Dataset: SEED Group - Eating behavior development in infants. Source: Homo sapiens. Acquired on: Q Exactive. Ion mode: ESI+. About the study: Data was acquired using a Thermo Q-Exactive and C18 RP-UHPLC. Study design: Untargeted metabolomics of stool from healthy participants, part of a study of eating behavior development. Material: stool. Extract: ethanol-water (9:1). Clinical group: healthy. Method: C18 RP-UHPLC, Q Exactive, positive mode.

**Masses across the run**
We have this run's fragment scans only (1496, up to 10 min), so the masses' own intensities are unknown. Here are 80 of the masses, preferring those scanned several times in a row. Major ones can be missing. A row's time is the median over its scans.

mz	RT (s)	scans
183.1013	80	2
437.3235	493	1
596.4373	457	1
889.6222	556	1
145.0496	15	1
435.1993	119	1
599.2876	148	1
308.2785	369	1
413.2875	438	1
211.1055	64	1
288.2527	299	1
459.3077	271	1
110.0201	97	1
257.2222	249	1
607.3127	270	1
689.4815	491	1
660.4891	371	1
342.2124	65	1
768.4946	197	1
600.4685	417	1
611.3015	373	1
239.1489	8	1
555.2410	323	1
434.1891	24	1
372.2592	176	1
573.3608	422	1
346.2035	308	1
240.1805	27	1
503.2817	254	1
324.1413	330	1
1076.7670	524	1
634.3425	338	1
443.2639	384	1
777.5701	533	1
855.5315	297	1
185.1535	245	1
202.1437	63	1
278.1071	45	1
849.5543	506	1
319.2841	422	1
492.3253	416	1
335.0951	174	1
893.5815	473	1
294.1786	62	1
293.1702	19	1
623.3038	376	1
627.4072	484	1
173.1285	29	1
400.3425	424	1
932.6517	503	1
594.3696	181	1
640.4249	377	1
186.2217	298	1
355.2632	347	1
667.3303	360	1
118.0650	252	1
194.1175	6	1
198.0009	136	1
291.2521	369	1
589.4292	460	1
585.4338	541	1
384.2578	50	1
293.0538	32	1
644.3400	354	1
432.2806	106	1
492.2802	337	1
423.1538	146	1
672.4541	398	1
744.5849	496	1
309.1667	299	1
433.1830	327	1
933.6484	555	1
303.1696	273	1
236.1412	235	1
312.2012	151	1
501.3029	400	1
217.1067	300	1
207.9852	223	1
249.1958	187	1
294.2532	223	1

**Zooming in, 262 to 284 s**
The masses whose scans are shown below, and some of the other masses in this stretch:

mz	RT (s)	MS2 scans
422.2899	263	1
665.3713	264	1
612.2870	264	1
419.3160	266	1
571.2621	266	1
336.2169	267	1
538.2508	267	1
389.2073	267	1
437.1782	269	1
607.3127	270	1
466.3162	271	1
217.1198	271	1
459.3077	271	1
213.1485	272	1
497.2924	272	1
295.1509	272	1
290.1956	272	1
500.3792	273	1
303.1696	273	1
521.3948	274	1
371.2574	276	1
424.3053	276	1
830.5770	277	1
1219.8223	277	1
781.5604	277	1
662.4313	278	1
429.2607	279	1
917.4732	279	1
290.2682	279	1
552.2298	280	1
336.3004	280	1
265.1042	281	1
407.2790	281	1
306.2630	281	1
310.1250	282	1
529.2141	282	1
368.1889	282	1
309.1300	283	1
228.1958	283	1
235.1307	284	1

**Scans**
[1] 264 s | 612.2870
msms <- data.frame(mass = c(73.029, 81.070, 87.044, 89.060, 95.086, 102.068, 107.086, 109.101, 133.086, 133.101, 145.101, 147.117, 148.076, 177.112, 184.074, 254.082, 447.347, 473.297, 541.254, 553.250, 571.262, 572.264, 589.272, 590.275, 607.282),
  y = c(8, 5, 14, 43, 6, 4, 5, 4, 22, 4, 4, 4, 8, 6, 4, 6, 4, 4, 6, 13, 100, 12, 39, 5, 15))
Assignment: Fragments with one fitting formula: 95.086 C7H11+, 89.060 C4H9O2+, 87.044 C4H7O2+, 81.070 C6H9+, 73.029 C3H5O2+. Possible markers: 89.060 (polyethylene glycol unit).

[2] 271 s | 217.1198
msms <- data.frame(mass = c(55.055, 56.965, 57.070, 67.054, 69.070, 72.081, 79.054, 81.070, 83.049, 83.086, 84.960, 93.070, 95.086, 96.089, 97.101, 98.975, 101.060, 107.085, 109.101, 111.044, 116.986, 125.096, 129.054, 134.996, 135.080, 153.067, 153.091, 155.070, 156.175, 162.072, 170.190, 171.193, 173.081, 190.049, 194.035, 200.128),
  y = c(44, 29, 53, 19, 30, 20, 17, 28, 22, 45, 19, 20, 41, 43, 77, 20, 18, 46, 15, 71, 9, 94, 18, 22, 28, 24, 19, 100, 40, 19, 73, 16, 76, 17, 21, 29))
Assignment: The ion is C12H18NaO2+. Another ion of the same compound would help confirm this.
Assigned peaks:
- 153.091: C9H13O2+ (loss of C3H5Na)
- 135.080: C9H11O+ (loss of C3H7NaO)
- 125.096: C8H13O+ (loss of C4H5NaO)
- 111.044: C6H7O2+ (loss of C6H11Na)
- 109.101: C8H13+ (loss of C4H5NaO2)
- 107.085: C8H11+ (loss of C4H7NaO2)
- 101.060: C5H9O2+ (loss of C7H9Na)
- 97.101: C7H13+ (loss of C5H5NaO2)
- 95.086: C7H11+ (loss of C5H7NaO2)
- 93.070: C7H9+ (loss of C5H9NaO2)
- 83.086: C6H11+ (loss of C6H7NaO2)
- 83.049: C5H7O+ (loss of C7H11NaO)
- 81.070: C6H9+ (loss of C6H9NaO2)
- 79.054: C6H7+ (loss of C6H11NaO2)
- 69.070: C5H9+ (loss of C7H9NaO2)
- 67.054: C5H7+ (loss of C7H11NaO2)
- 57.070: C4H9+ (loss of C8H9NaO2)
- 55.055: C4H7+ (loss of C8H11NaO2)

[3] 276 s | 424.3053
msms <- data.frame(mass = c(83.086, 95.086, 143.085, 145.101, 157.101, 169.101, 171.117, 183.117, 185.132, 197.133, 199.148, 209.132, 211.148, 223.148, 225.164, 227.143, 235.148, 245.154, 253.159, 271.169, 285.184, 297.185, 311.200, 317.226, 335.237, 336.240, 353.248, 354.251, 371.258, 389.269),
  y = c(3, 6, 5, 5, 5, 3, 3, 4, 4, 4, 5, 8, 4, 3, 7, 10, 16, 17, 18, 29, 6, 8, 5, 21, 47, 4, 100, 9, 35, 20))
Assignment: Tentatively 7-Ketodeoxycholic acid, CC(CCC(=O)O)C1CCC2C3C(=O)CC4CC(O)CCC4(C)C3CC(O)C12C (C24H38O5, [M+NH4]+). Likely class: Steroids and steroid derivatives.
Structure candidates for C24H38O5 [M+NH4]+, most likely first:
- 7-Ketodeoxycholic acid, CC(CCC(=O)O)C1CCC2C3C(=O)CC4CC(O)CCC4(C)C3CC(O)C12C: 0.67
- none of these: 0.33
Assigned peaks:
- 389.269: C24H37O4+ (loss of H2O + NH3)
- 371.258: C24H35O3+ (loss of 2 H2O + NH3)
- 353.248: C24H33O2+
- 335.237: C24H31O+
- 311.200: C21H27O2+
- 227.143: C16H19O+
- 225.164: C17H21+
- 209.132: C16H17+
- 199.148: C15H19+
- 185.132: C14H17+
- 183.117: C14H15+
- 157.101: C12H13+
- 145.101: C11H13+
- 143.085: C11H11+
- 95.086: C7H11+

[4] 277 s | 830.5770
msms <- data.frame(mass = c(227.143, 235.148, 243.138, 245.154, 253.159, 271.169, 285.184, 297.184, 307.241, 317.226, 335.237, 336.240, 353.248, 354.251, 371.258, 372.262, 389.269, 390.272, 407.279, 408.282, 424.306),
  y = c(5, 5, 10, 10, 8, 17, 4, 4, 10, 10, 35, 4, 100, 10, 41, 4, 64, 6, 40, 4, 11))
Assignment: Comes out with scan 3, and the two masses fit one molecule, C24H38O5, as [M+NH4]+ there and [2M+NH4]+ here. Without that clue: Tentatively CC(CCC(=O)O)C1CCC2C3C(=O)C(O)C4CC(O)CCC4(C)C3CCC12C or a related isomer (C24H38O5, [2M+NH4]+). Likely class: Steroids and steroid derivatives. Another ion of the same compound would help confirm this.
Assigned peaks:
- 424.306: C24H42NO5+
- 407.279: C24H39O5+
- 389.269: C24H37O4+
- 371.258: C24H35O3+
- 353.248: C24H33O2+
- 335.237: C24H31O+
- 317.226: C24H29+
- 307.241: C23H31+
- 271.169: C18H23O2+
- 253.159: C18H21O+
- 245.154: C16H21O2+
- 243.138: C16H19O2+
- 235.148: C18H19+
- 227.143: C16H19O+

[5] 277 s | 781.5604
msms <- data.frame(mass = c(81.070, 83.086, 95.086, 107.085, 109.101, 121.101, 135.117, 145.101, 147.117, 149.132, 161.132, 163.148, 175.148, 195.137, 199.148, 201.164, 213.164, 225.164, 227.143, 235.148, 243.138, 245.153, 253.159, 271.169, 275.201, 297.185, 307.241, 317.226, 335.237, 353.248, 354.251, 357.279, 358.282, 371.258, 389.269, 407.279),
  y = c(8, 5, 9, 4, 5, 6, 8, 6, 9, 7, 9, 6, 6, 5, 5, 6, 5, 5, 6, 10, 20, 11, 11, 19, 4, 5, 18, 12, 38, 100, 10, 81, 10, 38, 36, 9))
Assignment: Tentative composition C48H77O8+. Likely class: Steroids and steroid derivatives.
Assigned peaks:
- 407.279: C24H39O5+
- 389.269: C24H37O4+
- 371.258: C24H35O3+
- 357.279: C24H37O2+
- 353.248: C24H33O2+
- 335.237: C24H31O+
- 317.226: C24H29+
- 307.241: C23H31+
- 297.185: C20H25O2+
- 275.201: C18H27O2+
- 271.169: C18H23O2+
- 253.159: C18H21O+
- 245.153: C16H21O2+
- 243.138: C16H19O2+
- 235.148: C18H19+
- 227.143: C16H19O+
- 225.164: C17H21+
- 213.164: C16H21+
- 201.164: C15H21+
- 199.148: C15H19+
- 195.137: C12H19O2+
- 175.148: C13H19+
- 163.148: C12H19+
- 161.132: C12H17+
- 149.132: C11H17+
- 147.117: C11H15+
- 145.101: C11H13+
- 135.117: C10H15+
- 121.101: C9H13+
- 109.101: C8H13+
- 107.085: C8H11+
- 95.086: C7H11+
- 83.086: C6H11+
- 81.070: C6H9+

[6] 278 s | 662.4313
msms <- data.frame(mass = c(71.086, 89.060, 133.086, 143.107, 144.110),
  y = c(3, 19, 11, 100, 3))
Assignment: Likely CCCCCC(=O)OCCOCCOCCOCCOCCOCCOCCOCCOCCOCCOCCOCCO (C30H60O14, [M+NH4]+). Likely class: Fatty Acyls.
Structure candidates for C30H60O14 [M+NH4]+, most likely first:
- CCCCCC(=O)OCCOCCOCCOCCOCCOCCOCCOCCOCCOCCOCCOCCO: 0.74
- none of these: 0.26
Assigned peaks:
- 143.107: C8H15O2+ (*CCOC(=O)CCCCC)
- 89.060: C4H9O2+ (*CCOCCO)

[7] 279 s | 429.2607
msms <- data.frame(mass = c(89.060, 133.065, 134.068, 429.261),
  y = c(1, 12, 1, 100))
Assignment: Comes out with scan 3, and the two masses fit one molecule, C24H38O5, as [M+NH4]+ there and [M+Na]+ here. Going by this scan only: Tentatively 3-alpha-7-beta-12-keto, CC(CCC(=O)O)C1CCC2C3C(O)CC4CC(O)CCC4(C)C3CC(=O)C12C or a related isomer (C24H38O5, [M+Na]+). Another ion of the same compound would help confirm this.
Assigned peaks:
- 429.261: C24H38NaO5+ (precursor)
- 133.065: C9H9O+

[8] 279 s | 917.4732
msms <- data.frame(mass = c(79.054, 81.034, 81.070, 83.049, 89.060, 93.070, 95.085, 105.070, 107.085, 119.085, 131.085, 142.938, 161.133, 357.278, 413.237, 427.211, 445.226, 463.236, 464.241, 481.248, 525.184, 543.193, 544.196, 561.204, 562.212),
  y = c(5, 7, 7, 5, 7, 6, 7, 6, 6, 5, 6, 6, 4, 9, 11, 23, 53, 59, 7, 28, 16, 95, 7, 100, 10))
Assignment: Fragments with one fitting formula: 131.085 C10H11+, 107.085 C8H11+, 105.070 C8H9+, 95.085 C7H11+, 93.070 C7H9+, 89.060 C4H9O2+, 81.070 C6H9+, 81.034 C5H5O+, 79.054 C6H7+.

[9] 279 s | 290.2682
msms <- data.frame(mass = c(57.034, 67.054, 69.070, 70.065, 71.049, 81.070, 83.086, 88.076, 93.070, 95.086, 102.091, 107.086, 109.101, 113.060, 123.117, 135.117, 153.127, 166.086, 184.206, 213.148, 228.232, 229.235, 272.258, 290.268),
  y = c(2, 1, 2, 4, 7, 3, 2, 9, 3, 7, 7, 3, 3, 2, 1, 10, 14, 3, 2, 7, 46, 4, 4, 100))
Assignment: [M+H]+ of C16H35NO3; probably 2-[decyl-[2-(2-hydroxyethoxy)ethyl]amino]ethanol, CCCCCCCCCCN(CCO)CCOCCO or a near isomer.
Assigned peaks:
- 290.268: C16H36NO3+ (precursor)
- 272.258: C16H34NO2+ (loss of H2O)
- 228.232: C14H30NO+ (loss of C2H6O2)
- 184.206: C12H26N+ (loss of C4H10O3)
- 153.127: C10H17O+
- 135.117: C10H15+
- 113.060: C6H9O2+
- 109.101: C8H13+
- 107.086: C8H11+
- 102.091: C5H12NO+ (loss of C11H24O2)
- 95.086: C7H11+
- 93.070: C7H9+
- 88.076: C4H10NO+
- 83.086: C6H11+
- 81.070: C6H9+
- 71.049: C4H7O+
- 70.065: C4H8N+
- 69.070: C5H9+
- 57.034: C3H5O+

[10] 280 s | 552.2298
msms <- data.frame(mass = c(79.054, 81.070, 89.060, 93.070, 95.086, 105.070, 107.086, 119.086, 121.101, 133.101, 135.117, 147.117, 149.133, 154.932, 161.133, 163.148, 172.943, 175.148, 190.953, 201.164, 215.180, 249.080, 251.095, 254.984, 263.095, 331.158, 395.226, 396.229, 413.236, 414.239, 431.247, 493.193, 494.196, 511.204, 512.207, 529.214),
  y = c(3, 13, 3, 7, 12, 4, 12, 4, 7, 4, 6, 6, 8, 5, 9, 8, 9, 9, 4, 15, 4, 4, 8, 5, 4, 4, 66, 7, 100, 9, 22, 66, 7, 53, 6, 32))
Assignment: Fragments with one fitting formula: 163.148 C12H19+, 161.133 C12H17+, 149.133 C11H17+, 147.117 C11H15+, 135.117 C10H15+, 121.101 C9H13+, 107.086 C8H11+, 95.086 C7H11+, 93.070 C7H9+, 81.070 C6H9+.

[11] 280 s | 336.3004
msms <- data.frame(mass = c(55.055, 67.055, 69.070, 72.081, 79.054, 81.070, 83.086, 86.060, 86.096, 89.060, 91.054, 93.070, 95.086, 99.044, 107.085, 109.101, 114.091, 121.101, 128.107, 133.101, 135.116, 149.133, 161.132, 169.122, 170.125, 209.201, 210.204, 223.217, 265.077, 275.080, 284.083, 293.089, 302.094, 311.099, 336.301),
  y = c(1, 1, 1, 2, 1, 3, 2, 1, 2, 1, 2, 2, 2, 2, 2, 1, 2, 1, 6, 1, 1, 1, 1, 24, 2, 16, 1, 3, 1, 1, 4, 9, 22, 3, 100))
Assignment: Fragments with one fitting formula: 128.107 C7H14NO+, 114.091 C6H12NO+, 109.101 C8H13+, 107.085 C8H11+, 99.044 C5H7O2+, 95.086 C7H11+, 93.070 C7H9+, 91.054 C7H7+, 86.096 C5H12N+, 86.060 C4H8NO+, 83.086 C6H11+, 81.070 C6H9+, 72.081 C4H10N+, 69.070 C5H9+, 67.055 C5H7+.

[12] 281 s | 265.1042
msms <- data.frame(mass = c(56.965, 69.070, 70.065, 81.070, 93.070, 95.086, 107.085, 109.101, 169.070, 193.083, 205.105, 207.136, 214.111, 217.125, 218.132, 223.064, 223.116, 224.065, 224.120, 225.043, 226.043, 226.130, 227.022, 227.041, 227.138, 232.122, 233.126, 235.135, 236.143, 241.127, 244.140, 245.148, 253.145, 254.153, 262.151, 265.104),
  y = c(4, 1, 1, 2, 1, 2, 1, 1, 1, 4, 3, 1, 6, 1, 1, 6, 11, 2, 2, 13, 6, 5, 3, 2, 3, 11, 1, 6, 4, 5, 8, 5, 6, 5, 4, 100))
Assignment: The ion is C12H18NaO5+. This scan alone may not settle the call.

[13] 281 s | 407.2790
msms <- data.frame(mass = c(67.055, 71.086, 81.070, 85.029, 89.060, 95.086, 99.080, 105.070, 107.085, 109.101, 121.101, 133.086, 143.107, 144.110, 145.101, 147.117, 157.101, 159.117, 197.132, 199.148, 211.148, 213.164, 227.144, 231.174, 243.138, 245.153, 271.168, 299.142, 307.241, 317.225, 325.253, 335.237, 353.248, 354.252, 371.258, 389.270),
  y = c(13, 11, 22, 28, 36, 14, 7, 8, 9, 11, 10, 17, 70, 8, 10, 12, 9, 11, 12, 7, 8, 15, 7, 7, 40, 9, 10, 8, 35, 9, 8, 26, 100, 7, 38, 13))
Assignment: C24H38O5, [M+H]+: 3-alpha-7-beta-12-keto or an isomer (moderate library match). C12CCC(C(C)CCC(=O)O)C1(C)C(=O)CC1C2C(O)CC2CC(O)CCC21C. Belongs to Lipids and lipid-like molecules > Steroids and steroid derivatives.
Assigned peaks:
- 389.270: C24H37O4+ (loss of H2O)
- 371.258: C24H35O3+ (loss of 2 H2O)
- 353.248: C24H33O2+ (loss of 3 H2O)
- 335.237: C24H31O+
- 325.253: C23H33O+
- 317.225: C24H29+
- 307.241: C23H31+
- 245.153: C16H21O2+ (loss of C8H18O3)
- 231.174: C16H23O+ (loss of C8H16O4)
- 213.164: C16H21+ (loss of C8H18O5)
- 211.148: C16H19+
- 199.148: C15H19+
- 197.132: C15H17+
- 159.117: C12H15+
- 157.101: C12H13+
- 147.117: C11H15+
- 145.101: C11H13+
- 121.101: C9H13+
- 109.101: C8H13+
- 107.085: C8H11+
- 105.070: C8H9+
- 95.086: C7H11+
- 81.070: C6H9+

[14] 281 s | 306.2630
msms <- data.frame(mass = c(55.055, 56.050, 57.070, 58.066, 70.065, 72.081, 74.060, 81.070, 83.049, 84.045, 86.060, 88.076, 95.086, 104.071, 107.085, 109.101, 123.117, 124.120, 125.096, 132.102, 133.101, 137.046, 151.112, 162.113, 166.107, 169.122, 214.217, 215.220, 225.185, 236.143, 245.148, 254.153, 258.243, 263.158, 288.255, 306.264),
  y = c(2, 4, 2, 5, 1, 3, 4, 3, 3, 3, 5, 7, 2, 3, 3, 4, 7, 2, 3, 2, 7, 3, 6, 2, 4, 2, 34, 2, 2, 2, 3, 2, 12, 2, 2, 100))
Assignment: Tentative composition C16H36NO4+. This scan alone may not settle the call.
Structure candidates for C16H35NO4 [M+H]+, most likely first:
- 3-[decyl(2,3-dihydroxypropyl)amino]propane-1,2-diol, CCCCCCCCCCN(CC(O)CO)CC(O)CO: 0.06
- CCCCCCCCCC[N+]([O-])(CCO)CCOCCO (in silico): 0.04
- none of these: 0.90
Assigned peaks:
- 306.264: C16H36NO4+ (precursor)
- 288.255: C16H34NO3+ (loss of H2O)
- 258.243: C15H32NO2+ (loss of CH4O2)
- 225.185: C14H25O2+
- 214.217: C13H28NO+ (loss of C3H8O3)
- 166.107: C6H16NO4+ (loss of C10H20)
- 162.113: C7H16NO3+ (loss of C9H20O)
- 151.112: C10H15O+
- 132.102: C6H14NO2+ (loss of C10H22O2)
- 125.096: C8H13O+
- 123.117: C9H15+
- 109.101: C8H13+
- 107.085: C8H11+
- 104.071: C4H10NO2+
- 95.086: C7H11+
- 88.076: C4H10NO+
- 86.060: C4H8NO+
- 84.045: C4H6NO+
- 83.049: C5H7O+
- 81.070: C6H9+
- 74.060: C3H8NO+
- 72.081: C4H10N+
- 70.065: C4H8N+
- 58.066: C3H8N+
- 57.070: C4H9+
- 56.050: C3H6N+
- 55.055: C4H7+

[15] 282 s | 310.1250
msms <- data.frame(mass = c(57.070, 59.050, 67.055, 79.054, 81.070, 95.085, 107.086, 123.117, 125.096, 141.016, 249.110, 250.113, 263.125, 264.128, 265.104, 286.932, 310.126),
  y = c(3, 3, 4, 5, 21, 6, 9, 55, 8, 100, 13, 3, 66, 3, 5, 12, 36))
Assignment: Fragments with one fitting formula: 125.096 C8H13O+, 123.117 C9H15+, 107.086 C8H11+, 95.085 C7H11+, 81.070 C6H9+.

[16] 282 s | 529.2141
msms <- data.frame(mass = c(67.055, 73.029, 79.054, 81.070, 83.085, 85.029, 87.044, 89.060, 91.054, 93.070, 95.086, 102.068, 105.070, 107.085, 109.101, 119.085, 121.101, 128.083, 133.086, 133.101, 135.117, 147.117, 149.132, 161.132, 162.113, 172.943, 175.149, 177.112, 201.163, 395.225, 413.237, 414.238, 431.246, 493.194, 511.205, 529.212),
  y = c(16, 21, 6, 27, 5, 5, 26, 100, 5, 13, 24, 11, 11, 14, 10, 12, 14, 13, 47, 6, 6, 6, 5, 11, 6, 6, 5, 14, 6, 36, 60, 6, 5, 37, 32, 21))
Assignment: Precursor loses H2O to 511.205, 2 H2O to 493.194. Fragments with one fitting formula: 162.113 C7H16NO3+, 161.132 C12H17+, 149.132 C11H17+, 147.117 C11H15+, 135.117 C10H15+, 121.101 C9H13+, 119.085 C9H11+, 109.101 C8H13+, 107.085 C8H11+, 105.070 C8H9+, 95.086 C7H11+, 93.070 C7H9+, 91.054 C7H7+, 89.060 C4H9O2+, 87.044 C4H7O2+, 85.029 C4H5O2+, 81.070 C6H9+, 79.054 C6H7+, 73.029 C3H5O2+, 67.055 C5H7+. Possible markers: 89.060 (polyethylene glycol unit).

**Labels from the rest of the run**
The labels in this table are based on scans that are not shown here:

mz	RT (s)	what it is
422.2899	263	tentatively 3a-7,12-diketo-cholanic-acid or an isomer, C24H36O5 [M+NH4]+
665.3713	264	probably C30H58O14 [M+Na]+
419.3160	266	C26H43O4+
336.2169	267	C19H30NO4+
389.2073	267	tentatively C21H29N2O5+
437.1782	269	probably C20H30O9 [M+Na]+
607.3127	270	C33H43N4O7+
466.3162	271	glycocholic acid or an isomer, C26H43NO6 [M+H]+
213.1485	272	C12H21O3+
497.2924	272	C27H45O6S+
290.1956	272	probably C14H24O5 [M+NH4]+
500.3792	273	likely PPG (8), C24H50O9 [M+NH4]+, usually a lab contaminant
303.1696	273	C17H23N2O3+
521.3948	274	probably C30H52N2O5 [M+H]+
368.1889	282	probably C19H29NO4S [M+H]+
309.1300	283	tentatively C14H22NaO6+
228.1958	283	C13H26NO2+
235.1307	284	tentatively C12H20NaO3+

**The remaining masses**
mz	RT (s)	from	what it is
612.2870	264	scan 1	unlabelled
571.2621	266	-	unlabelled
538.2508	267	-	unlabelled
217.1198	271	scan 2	probably C12H18NaO2+
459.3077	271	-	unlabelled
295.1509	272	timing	probably [M+Na]+ of the molecule that gives 290.1956 (C14H24O5)
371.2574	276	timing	probably [M+H-2H2O]+ of the molecule that gives 424.3053 (tentatively 7-Ketodeoxycholic acid)
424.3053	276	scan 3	tentatively 7-Ketodeoxycholic acid, C24H38O5 [M+NH4]+
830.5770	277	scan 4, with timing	tentatively CC(CCC(=O)O)C1CCC2C3C(=O)C(O)C4CC(O)CCC4(C)C3CCC12C or an isomer, C24H38O5 [2M+NH4]+, though it may just be [2M+NH4]+ of the molecule that gives 407.2790 (tentatively 3-alpha-7-beta-12-keto or an isomer)
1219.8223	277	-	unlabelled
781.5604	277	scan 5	tentatively C48H77O8+
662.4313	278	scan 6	likely CCCCCC(=O)OCCOCCOCCOCCOCCOCCOCCOCCOCCOCCOCCOCCO, C30H60O14 [M+NH4]+, usually a lab contaminant
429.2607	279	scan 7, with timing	probably [M+Na]+ of the molecule that gives 407.2790 (tentatively 3-alpha-7-beta-12-keto or an isomer)
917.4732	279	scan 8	unlabelled
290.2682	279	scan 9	likely 2-[decyl-[2-(2-hydroxyethoxy)ethyl]amino]ethanol or an isomer, C16H35NO3 [M+H]+, usually a lab contaminant
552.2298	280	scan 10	unlabelled
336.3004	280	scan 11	unlabelled
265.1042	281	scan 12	probably C12H18NaO5+
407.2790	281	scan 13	tentatively 3-alpha-7-beta-12-keto or an isomer, C24H38O5 [M+H]+
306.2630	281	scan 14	tentatively C16H36NO4+
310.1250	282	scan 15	unlabelled
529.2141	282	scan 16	unlabelled

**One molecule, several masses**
- At 272 s, 2 masses probably come from one molecule, C14H24O5: 290.1956 [M+NH4]+ and 295.1509 [M+Na]+.
- At 276 s, 2 masses probably come from one molecule, tentatively 7-Ketodeoxycholic acid (C24H38O5): 424.3053 [M+NH4]+ and 371.2574 [M+H-2H2O]+.
- At 281 s, 2 masses probably come from one molecule, tentatively 3-alpha-7-beta-12-keto or an isomer (C24H38O5): 407.2790 [M+H]+ and 429.2607 [M+Na]+.